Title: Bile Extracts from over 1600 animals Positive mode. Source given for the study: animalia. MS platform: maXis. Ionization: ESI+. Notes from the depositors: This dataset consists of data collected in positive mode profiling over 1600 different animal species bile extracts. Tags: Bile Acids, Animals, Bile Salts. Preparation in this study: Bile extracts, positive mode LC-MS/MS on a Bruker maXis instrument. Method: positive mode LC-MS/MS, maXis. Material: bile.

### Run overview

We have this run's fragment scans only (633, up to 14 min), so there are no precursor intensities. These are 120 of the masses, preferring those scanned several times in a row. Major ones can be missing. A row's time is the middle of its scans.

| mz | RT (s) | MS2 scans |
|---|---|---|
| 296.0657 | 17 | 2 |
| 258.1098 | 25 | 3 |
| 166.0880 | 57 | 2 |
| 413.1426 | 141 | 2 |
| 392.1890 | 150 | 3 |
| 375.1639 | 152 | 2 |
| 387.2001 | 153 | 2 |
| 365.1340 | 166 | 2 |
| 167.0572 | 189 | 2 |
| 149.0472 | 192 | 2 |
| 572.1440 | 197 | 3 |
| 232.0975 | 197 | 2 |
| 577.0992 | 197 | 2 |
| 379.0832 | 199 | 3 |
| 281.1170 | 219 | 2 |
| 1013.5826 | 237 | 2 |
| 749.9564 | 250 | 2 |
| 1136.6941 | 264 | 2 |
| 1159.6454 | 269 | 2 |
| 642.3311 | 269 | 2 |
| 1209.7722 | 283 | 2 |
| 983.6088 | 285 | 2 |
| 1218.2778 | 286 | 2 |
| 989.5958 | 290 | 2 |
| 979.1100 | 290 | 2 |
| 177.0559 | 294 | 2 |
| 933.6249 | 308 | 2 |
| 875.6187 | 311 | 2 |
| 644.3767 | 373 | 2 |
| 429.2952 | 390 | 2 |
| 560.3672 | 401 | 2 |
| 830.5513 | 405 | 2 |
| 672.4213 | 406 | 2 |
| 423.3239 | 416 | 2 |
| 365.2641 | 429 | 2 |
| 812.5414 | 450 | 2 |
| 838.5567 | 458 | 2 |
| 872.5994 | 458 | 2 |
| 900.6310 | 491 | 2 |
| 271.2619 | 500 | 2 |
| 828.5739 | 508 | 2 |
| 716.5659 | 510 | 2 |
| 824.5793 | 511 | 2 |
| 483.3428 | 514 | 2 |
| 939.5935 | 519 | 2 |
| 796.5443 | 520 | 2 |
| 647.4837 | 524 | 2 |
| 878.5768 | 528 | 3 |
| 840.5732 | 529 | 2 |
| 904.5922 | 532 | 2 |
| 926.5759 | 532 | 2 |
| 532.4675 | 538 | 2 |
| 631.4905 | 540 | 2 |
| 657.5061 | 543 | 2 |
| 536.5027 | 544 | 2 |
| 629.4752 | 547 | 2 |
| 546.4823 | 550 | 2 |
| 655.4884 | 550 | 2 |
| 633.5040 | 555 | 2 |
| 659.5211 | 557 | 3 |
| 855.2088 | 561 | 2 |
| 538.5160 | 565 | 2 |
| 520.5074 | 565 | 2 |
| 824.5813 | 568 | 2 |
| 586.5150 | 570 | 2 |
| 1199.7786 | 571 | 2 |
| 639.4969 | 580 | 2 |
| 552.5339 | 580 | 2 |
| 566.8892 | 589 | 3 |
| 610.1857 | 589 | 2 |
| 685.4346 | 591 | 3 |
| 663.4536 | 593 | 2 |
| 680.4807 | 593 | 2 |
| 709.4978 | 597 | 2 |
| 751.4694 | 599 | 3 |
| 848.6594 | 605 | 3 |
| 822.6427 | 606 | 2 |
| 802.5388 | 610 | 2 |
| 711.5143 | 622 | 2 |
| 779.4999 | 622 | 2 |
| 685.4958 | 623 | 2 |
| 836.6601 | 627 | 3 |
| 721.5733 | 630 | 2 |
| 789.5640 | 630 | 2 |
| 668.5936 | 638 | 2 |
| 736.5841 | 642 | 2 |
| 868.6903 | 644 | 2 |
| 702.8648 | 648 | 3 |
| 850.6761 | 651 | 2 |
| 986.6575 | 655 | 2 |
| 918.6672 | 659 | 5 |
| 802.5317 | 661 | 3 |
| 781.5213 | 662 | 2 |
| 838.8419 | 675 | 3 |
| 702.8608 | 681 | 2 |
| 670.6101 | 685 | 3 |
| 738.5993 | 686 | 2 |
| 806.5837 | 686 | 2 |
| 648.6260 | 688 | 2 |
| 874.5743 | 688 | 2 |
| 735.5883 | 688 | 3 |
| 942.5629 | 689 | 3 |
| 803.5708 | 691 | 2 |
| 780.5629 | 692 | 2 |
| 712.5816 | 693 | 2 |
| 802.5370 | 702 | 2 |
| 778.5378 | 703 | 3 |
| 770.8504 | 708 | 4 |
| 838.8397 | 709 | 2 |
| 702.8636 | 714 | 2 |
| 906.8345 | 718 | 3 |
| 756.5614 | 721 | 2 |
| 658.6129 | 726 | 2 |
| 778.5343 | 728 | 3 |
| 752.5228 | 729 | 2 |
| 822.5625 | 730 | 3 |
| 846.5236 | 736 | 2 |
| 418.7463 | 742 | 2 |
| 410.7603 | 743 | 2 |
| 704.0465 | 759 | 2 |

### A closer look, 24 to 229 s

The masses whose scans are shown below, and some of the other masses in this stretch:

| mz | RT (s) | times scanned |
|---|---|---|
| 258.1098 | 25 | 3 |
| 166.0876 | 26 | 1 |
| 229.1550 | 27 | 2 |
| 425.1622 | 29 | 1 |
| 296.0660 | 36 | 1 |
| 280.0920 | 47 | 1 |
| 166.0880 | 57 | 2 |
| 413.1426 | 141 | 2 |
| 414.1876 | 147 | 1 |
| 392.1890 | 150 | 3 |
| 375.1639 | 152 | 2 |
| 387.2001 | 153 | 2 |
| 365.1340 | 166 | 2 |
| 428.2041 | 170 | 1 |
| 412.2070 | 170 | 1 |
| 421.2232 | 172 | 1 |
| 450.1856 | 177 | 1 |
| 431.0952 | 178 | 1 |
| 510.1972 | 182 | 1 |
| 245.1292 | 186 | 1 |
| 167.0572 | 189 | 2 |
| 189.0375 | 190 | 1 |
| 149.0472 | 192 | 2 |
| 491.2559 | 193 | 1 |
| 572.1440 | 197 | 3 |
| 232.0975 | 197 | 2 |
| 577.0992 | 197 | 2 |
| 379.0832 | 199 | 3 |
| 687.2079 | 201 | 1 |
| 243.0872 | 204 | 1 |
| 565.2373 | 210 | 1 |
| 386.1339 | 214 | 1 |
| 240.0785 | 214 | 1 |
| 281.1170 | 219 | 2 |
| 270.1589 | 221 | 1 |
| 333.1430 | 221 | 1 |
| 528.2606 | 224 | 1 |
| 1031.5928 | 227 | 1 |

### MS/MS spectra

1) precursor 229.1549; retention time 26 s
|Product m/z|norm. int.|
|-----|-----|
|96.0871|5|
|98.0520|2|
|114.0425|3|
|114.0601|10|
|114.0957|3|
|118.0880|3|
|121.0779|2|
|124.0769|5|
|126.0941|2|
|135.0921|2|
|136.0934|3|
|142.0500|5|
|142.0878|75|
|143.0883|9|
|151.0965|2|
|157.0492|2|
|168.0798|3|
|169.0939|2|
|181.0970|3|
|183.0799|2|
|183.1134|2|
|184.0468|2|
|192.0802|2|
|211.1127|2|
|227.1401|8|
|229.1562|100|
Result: [M]+ of C11H21N2O3; best candidate, uncertain: Tmap, CC(C(=O)N1CCCC1C(=O)[O-])[N+](C)(C)C. (p = 0.64).
Peak assignments: 124.0769 = C7H10NO+ | 142.0500 = C6H8NO3+ | 142.0878 = C7H12NO2+ | 229.1562 = precursor
Possible structures (probability): Tmap, CC(C(=O)N1CCCC1C(=O)[O-])[N+](C)(C)C as [M]+ (0.64) | C[N+](C)(C)CCC(=O)N1CCCC1C(=O)O as [M]+ (in silico) (0.03) | something else (0.33)

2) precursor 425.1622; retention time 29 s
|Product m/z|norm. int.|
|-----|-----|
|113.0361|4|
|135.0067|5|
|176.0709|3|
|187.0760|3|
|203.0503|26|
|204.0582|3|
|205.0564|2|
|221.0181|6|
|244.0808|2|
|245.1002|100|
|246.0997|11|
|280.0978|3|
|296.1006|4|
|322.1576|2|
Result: Neutral losses: C6H12O6 to 245.1002. Ranked ion formulas (unconfirmed): C22H25N4O3S+, score 0.18. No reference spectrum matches.

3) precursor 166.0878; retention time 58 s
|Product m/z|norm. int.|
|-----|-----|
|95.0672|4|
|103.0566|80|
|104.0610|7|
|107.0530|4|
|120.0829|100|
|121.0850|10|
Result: Neutral losses: CH2O2 to 120.0829. Ranked ion formulas (unconfirmed): C6H16NO2S+, score 0.52. If right, neutral C6H15NO2S, [M+H]+. Under C6H16NO2S+: assigned product ions: 120.0829 C5H14NS+, 103.0566 C5H11S+. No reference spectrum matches.

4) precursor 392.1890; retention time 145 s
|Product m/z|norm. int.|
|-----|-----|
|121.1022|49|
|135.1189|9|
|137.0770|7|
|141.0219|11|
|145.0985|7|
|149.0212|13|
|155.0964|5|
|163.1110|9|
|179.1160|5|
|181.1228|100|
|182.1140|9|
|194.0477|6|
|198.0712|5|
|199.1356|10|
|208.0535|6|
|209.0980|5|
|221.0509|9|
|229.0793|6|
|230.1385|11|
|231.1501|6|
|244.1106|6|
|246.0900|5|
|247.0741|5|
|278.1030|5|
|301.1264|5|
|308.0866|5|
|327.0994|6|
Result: Tentative composition C17H30NO9+. (p = 0.55).
Peak assignments: 121.1022 = C9H13+ | 163.1110 = C11H15O+ | 181.1228 = C11H17O2+ | 209.0980 = C15H13O+ | 230.1385 = C11H20NO4+ | 278.1030 = C14H16NO5+ | 301.1264 = C14H21O7+
Possible structures for C17H26O9 [M+NH4]+ (probability): COC(=O)C1C(C=C(C)COC2OC(C(=O)O)C(O)C(O)C2O)C1(C)C (0.15) | something else (0.85)

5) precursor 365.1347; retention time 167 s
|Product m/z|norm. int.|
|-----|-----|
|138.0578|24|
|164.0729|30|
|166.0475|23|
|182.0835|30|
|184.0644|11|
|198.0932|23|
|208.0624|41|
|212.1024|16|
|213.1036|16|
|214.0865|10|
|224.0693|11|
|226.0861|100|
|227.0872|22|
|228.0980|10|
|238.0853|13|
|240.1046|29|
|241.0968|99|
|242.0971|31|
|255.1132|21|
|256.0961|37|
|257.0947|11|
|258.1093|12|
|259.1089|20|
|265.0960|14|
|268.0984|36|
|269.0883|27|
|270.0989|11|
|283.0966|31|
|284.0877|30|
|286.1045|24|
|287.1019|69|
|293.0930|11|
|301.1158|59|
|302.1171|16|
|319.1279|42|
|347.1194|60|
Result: Probably not a sample metabolite as such: calcium adduct ion, CaC17H27NO3S+. (p = 0.51)

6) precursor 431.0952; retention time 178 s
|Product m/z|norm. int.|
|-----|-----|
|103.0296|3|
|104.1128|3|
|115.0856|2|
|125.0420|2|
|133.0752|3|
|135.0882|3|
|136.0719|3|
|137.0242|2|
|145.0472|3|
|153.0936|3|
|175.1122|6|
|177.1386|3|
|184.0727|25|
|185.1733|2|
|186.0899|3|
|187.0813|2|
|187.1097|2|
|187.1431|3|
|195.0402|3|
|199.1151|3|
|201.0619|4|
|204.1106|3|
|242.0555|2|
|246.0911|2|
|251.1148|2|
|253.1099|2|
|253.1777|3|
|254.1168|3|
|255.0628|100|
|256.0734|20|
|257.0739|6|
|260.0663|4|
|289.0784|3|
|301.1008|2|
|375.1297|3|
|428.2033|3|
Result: Ion formula C21H19O10+; adduct and structure open. (p = 0.97).
Peak assignments: 255.0628 = C15H11O4+

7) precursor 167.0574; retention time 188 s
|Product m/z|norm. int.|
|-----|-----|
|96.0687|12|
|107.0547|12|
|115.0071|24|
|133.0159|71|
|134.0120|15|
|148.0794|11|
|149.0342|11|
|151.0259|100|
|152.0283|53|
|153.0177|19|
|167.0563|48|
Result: Tentative composition C6H7N4O2+. A better scan would help confirm this. (p = 0.56).
Peak assignments: 151.0259 = C5H3N4O2+ | 167.0563 = precursor
Possible structures for C6H6N4O2 [M+H]+ (probability): 1-Methylxanthine, Cn1c(=O)[nH]c2nc[nH]c2c1=O (0.15) | something else (0.85)

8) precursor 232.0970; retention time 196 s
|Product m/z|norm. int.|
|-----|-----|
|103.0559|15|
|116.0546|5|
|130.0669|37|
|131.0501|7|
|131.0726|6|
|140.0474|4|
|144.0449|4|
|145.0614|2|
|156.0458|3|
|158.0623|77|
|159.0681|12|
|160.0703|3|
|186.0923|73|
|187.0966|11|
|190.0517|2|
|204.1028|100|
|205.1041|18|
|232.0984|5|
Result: Ion C13H14NO3+, likely [M+H]+ of C13H13NO3; structure open. (p = 0.94). Likely class: Quinolines and derivatives.
Peak assignments: 103.0559 = C8H7+ | 131.0501 = C9H7O+ | 186.0923 = C12H12NO+ | 204.1028 = C12H14NO2+ | 232.0984 = precursor

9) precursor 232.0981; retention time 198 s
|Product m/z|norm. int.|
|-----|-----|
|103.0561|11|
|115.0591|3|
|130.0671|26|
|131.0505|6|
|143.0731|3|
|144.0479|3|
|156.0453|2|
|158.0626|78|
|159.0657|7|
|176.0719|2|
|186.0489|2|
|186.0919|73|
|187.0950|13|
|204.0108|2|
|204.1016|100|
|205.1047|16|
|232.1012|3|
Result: Neutral losses: CH2O2 to 186.0919, C5H7NO3 to 103.0561. Formula: undetermined. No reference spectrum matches.

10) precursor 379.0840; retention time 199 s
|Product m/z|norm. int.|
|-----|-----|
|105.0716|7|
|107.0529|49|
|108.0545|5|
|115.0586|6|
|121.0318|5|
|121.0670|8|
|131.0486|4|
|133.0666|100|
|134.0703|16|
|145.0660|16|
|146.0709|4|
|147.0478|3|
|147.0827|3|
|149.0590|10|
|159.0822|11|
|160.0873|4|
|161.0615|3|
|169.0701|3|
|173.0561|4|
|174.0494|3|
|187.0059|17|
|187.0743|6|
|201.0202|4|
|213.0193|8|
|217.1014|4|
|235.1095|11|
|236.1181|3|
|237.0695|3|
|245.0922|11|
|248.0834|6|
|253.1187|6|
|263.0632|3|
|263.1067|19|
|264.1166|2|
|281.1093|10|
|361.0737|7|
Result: [M+H]+ of C18H18O7S; a weak lead is Enterolactone 3''-sulfate, O=C1OCC(Cc2cccc(OS(=O)(=O)O)c2)C1Cc1cccc(O)c1 or something close to it. (p = 0.52).
Peak assignments: 107.0529 = C4H11OS+ | 115.0586 = C6H11S+ | 121.0318 = C4H9O2S+ | 133.0666 = C6H13OS+ | 145.0660 = C10H9O+ | 149.0590 = C9H9O2+ | 187.0059 = C7H7O4S+ | 187.0743 = C12H11O2+ | 217.1014 = C17H13+ | 235.1095 = C17H15O+ | 361.0737 = C18H17O6S+

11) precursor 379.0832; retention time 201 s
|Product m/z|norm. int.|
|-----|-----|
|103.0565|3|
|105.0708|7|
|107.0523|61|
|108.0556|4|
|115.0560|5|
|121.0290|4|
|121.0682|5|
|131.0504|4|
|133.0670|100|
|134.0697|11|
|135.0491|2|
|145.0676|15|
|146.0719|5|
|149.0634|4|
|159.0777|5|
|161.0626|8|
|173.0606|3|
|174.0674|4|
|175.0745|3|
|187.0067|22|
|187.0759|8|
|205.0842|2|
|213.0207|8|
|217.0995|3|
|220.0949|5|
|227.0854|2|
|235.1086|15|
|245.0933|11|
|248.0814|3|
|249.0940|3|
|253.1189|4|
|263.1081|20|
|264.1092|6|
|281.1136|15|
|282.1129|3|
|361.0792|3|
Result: [M+H]+ of C18H18O7S; a weak lead is Enterolactone 3''-sulfate, O=C1OCC(Cc2cccc(OS(=O)(=O)O)c2)C1Cc1cccc(O)c1 or something close to it. (p = 0.52).
Peak assignments: 105.0708 = C8H9+ | 107.0523 = C4H11OS+ | 115.0560 = C6H11S+ | 131.0504 = C9H7O+ | 133.0670 = C6H13OS+ | 145.0676 = C7H13OS+ | 161.0626 = C7H13O2S+ | 187.0067 = C7H7O4S+ | 187.0759 = C12H11O2+ | 213.0207 = C9H9O4S+ | 263.1081 = C15H19O2S+

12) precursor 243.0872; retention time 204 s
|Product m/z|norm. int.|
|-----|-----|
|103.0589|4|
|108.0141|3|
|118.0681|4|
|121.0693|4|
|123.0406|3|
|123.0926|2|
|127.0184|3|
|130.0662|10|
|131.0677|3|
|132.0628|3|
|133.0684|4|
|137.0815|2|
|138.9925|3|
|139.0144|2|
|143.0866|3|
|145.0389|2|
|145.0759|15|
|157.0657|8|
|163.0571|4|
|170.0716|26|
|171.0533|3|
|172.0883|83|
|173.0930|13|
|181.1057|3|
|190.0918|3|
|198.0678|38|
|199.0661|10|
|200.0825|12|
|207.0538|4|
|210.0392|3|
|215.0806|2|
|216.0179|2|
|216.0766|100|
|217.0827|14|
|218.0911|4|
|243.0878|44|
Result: Neutral formula C12H10N4O2 ([M+H]+); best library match lumichrome, SMILES Cc1cc2nc3[nH]c(=O)[nH]c(=O)c3nc2cc1C. (Organoheterocyclic compounds > Pteridines and derivatives).
Peak assignments: 130.0662 = C9H8N+ | 145.0759 = C9H9N2+ | 170.0716 = C10H8N3+ | 172.0883 = C10H10N3+ | 198.0678 = C11H8N3O+ | 200.0825 = C11H10N3O+ | 216.0766 = C11H10N3O2+ | 243.0878 = precursor

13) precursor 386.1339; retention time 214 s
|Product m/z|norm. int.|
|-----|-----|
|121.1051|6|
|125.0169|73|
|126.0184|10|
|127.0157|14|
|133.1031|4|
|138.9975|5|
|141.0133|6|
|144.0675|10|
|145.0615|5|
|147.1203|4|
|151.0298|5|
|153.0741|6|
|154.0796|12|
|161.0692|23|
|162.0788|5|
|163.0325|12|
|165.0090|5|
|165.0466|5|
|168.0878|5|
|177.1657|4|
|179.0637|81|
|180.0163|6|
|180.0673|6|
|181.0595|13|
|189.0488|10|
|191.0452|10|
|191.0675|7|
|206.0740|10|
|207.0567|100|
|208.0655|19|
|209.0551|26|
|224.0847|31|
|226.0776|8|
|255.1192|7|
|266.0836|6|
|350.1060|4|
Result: Tentative composition C18H25ClNO6+. (p = 0.87).
Peak assignments: 125.0169 = C7H6Cl+ | 127.0157 = C3H8ClO3+ | 151.0298 = C9H8Cl+ | 163.0325 = C10H8Cl+ | 165.0090 = C9H6ClO+ | 165.0466 = C10H10Cl+ | 168.0878 = C5H14NO5+ | 177.1657 = C13H21+ | 179.0637 = C11H12Cl+ | 191.0452 = C8H12ClO3+ | 206.0740 = C12H13ClN+ | 207.0567 = C12H12ClO+ | 224.0847 = C12H15ClNO+
Possible structures for C18H24ClNO6 [M+H]+ (probability): O=C(CC(c1ccc(Cl)cc1)C1CC1)NC1OC(CO)C(O)C(O)C1O (0.15) | something else (0.85)

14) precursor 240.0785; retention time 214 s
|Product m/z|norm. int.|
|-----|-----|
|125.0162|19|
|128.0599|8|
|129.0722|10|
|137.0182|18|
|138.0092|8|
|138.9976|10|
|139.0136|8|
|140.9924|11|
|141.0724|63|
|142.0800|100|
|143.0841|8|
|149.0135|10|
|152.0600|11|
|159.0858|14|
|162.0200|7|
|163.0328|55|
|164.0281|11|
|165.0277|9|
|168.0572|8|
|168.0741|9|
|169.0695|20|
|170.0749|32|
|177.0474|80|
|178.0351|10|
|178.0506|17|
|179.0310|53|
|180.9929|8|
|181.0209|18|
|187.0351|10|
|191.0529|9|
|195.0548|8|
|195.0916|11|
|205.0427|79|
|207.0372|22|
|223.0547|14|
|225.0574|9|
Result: Level 4: C10H13N3O2S | [M+H]+.
Peak assignments: 125.0162 = C5H5N2S+ | 129.0722 = C7H13S+ | 137.0182 = C6H5N2S+ | 138.9976 = C5H3N2OS+ | 141.0724 = C8H13S+ | 163.0328 = C8H7N2S+ | 164.0281 = C7H6N3S+ | 168.0572 = C10H6N3+ | 169.0695 = C9H13OS+ | 170.0749 = C7H12N3S+ | 177.0474 = C9H9N2S+ | 205.0427 = C10H9N2OS+ | 223.0547 = C10H11N2O2S+

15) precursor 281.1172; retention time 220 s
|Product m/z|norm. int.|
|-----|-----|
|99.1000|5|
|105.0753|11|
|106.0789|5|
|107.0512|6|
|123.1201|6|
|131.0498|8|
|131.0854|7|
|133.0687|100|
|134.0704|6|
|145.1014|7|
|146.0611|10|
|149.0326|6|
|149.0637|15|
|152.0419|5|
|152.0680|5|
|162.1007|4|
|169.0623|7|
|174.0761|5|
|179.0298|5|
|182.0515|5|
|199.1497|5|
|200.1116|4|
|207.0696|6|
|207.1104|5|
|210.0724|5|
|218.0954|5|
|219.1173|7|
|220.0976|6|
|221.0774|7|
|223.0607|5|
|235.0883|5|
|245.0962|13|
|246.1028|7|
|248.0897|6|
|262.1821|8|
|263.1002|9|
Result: Tentative composition C18H17O3+. Some main peaks are unassigned, so the spectrum may be mixed.

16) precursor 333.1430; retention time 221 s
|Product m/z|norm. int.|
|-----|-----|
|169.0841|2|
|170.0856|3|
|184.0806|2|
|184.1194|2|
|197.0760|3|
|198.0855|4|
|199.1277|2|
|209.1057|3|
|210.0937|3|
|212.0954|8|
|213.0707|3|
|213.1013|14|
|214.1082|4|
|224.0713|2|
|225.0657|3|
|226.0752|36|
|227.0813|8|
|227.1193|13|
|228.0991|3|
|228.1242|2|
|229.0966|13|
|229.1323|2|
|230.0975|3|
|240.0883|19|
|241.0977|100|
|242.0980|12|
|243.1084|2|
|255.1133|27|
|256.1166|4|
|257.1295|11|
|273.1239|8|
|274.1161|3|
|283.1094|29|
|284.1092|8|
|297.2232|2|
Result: Ion C17H21N2O5+, likely [M+H]+ of C17H20N2O5; structure open. (p = 0.93).
Peak assignments: 213.1013 = C13H13N2O+ | 227.1193 = C14H15N2O+ | 229.0966 = C13H13N2O2+ | 240.0883 = C11H14NO5+ | 241.0977 = C14H13N2O2+ | 255.1133 = C15H15N2O2+ | 257.1295 = C15H17N2O2+ | 273.1239 = C15H17N2O3+ | 283.1094 = C16H15N2O3+

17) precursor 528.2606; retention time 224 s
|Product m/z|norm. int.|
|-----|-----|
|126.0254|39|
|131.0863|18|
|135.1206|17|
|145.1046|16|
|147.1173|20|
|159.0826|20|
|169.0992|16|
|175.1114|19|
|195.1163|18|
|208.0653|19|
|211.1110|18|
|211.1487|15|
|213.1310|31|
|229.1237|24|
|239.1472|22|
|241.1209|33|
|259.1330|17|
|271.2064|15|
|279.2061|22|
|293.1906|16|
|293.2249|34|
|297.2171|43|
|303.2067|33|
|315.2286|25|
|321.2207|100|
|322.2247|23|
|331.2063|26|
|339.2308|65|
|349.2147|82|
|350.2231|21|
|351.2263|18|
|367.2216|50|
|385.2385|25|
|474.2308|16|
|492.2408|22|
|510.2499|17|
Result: Ion C26H42NO8S+, likely [M+H]+ of C26H41NO8S; structure open. (p = 0.90). Likely class: Steroids and steroid derivatives.
Peak assignments: 131.0863 = C10H11+ | 145.1046 = C8H17S+ | 147.1173 = C11H15+ | 159.0826 = C8H15OS+ | 175.1114 = C12H15O+ | 195.1163 = C15H15+ | 208.0653 = C7H14NO4S+ | 211.1110 = C15H15O+ | 211.1487 = C16H19+ | 213.1310 = C12H21OS+ | 241.1209 = C16H17O2+ | 259.1330 = C16H19O3+ | 293.1906 = C18H29OS+ | 293.2249 = C22H29+ | 321.2207 = C23H29O+ | 339.2308 = C23H31O2+ | 349.2147 = C24H29O2+ | 474.2308 = C26H36NO5S+ | 492.2408 = C26H38NO6S+ | 510.2499 = C26H40NO7S+
Possible structures (probability): CC(CCC(=O)NCCS(=O)(=O)O)C1CCC2C3C(O)CC4CC(O)CCC4(C)C3C(=O)C(=O)C12C as [M+H]+ (in silico) (0.13) | CC(CCC(=O)OCCS(=O)(=O)O)C1CCC2C3C(=O)CC4CC(=O)CCC4(C)C3CC(=O)C12C as [M+NH4]+ (0.04) | something else (0.83)

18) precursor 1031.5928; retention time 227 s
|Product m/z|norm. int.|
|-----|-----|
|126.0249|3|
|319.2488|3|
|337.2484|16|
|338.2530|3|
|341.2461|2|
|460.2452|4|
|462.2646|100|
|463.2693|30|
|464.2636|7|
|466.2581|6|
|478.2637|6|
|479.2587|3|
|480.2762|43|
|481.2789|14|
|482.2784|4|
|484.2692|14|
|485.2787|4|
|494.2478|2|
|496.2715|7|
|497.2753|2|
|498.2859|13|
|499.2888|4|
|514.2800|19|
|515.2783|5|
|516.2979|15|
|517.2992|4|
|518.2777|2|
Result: Ion formula C52H91N2O14S2+; adduct and structure open. (p = 1.00). Likely class: Steroids and steroid derivatives.
Peak assignments: 337.2484 = C19H33N2O3+

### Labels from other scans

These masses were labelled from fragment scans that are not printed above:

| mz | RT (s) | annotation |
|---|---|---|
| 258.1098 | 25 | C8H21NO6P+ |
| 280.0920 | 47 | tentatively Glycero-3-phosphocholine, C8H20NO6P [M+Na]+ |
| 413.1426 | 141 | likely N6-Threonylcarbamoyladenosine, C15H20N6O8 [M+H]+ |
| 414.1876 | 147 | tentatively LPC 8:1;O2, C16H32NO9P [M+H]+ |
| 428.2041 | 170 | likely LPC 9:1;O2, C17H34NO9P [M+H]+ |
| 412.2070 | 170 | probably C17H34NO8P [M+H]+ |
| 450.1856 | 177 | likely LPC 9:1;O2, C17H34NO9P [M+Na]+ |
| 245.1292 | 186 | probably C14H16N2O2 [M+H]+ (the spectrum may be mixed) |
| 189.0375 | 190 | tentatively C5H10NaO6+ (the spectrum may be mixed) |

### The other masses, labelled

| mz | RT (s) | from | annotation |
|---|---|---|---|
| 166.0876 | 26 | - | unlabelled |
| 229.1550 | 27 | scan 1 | tentatively Tmap, C11H21N2O3 [M]+ |
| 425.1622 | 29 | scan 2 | unlabelled |
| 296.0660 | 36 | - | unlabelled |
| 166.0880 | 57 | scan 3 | unlabelled |
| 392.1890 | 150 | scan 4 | tentatively C17H30NO9+ |
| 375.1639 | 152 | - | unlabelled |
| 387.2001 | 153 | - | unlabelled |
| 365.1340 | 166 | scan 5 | probably a calcium adduct ion |
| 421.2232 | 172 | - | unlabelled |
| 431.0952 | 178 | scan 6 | C21H19O10+ |
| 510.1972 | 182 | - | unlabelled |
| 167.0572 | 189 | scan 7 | tentatively C6H7N4O2+ |
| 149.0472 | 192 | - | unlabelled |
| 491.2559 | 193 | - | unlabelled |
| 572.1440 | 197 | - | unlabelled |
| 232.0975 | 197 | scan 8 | probably C13H13NO3 [M+H]+ |
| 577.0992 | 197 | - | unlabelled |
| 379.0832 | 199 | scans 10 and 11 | tentatively Enterolactone 3''-sulfate or an isomer, C18H18O7S [M+H]+ |
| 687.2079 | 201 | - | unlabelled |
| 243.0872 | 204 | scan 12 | putatively lumichrome, C12H10N4O2 [M+H]+ |
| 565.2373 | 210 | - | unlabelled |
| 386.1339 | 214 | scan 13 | tentatively C18H25ClNO6+ |
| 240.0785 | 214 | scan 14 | probably C10H13N3O2S [M+H]+ |
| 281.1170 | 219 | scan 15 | tentatively C18H17O3+ (the spectrum may be mixed) |
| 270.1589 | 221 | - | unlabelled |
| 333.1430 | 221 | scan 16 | probably C17H20N2O5 [M+H]+ |
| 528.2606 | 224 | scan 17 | probably C26H41NO8S [M+H]+ |
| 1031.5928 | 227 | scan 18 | C52H91N2O14S2+ |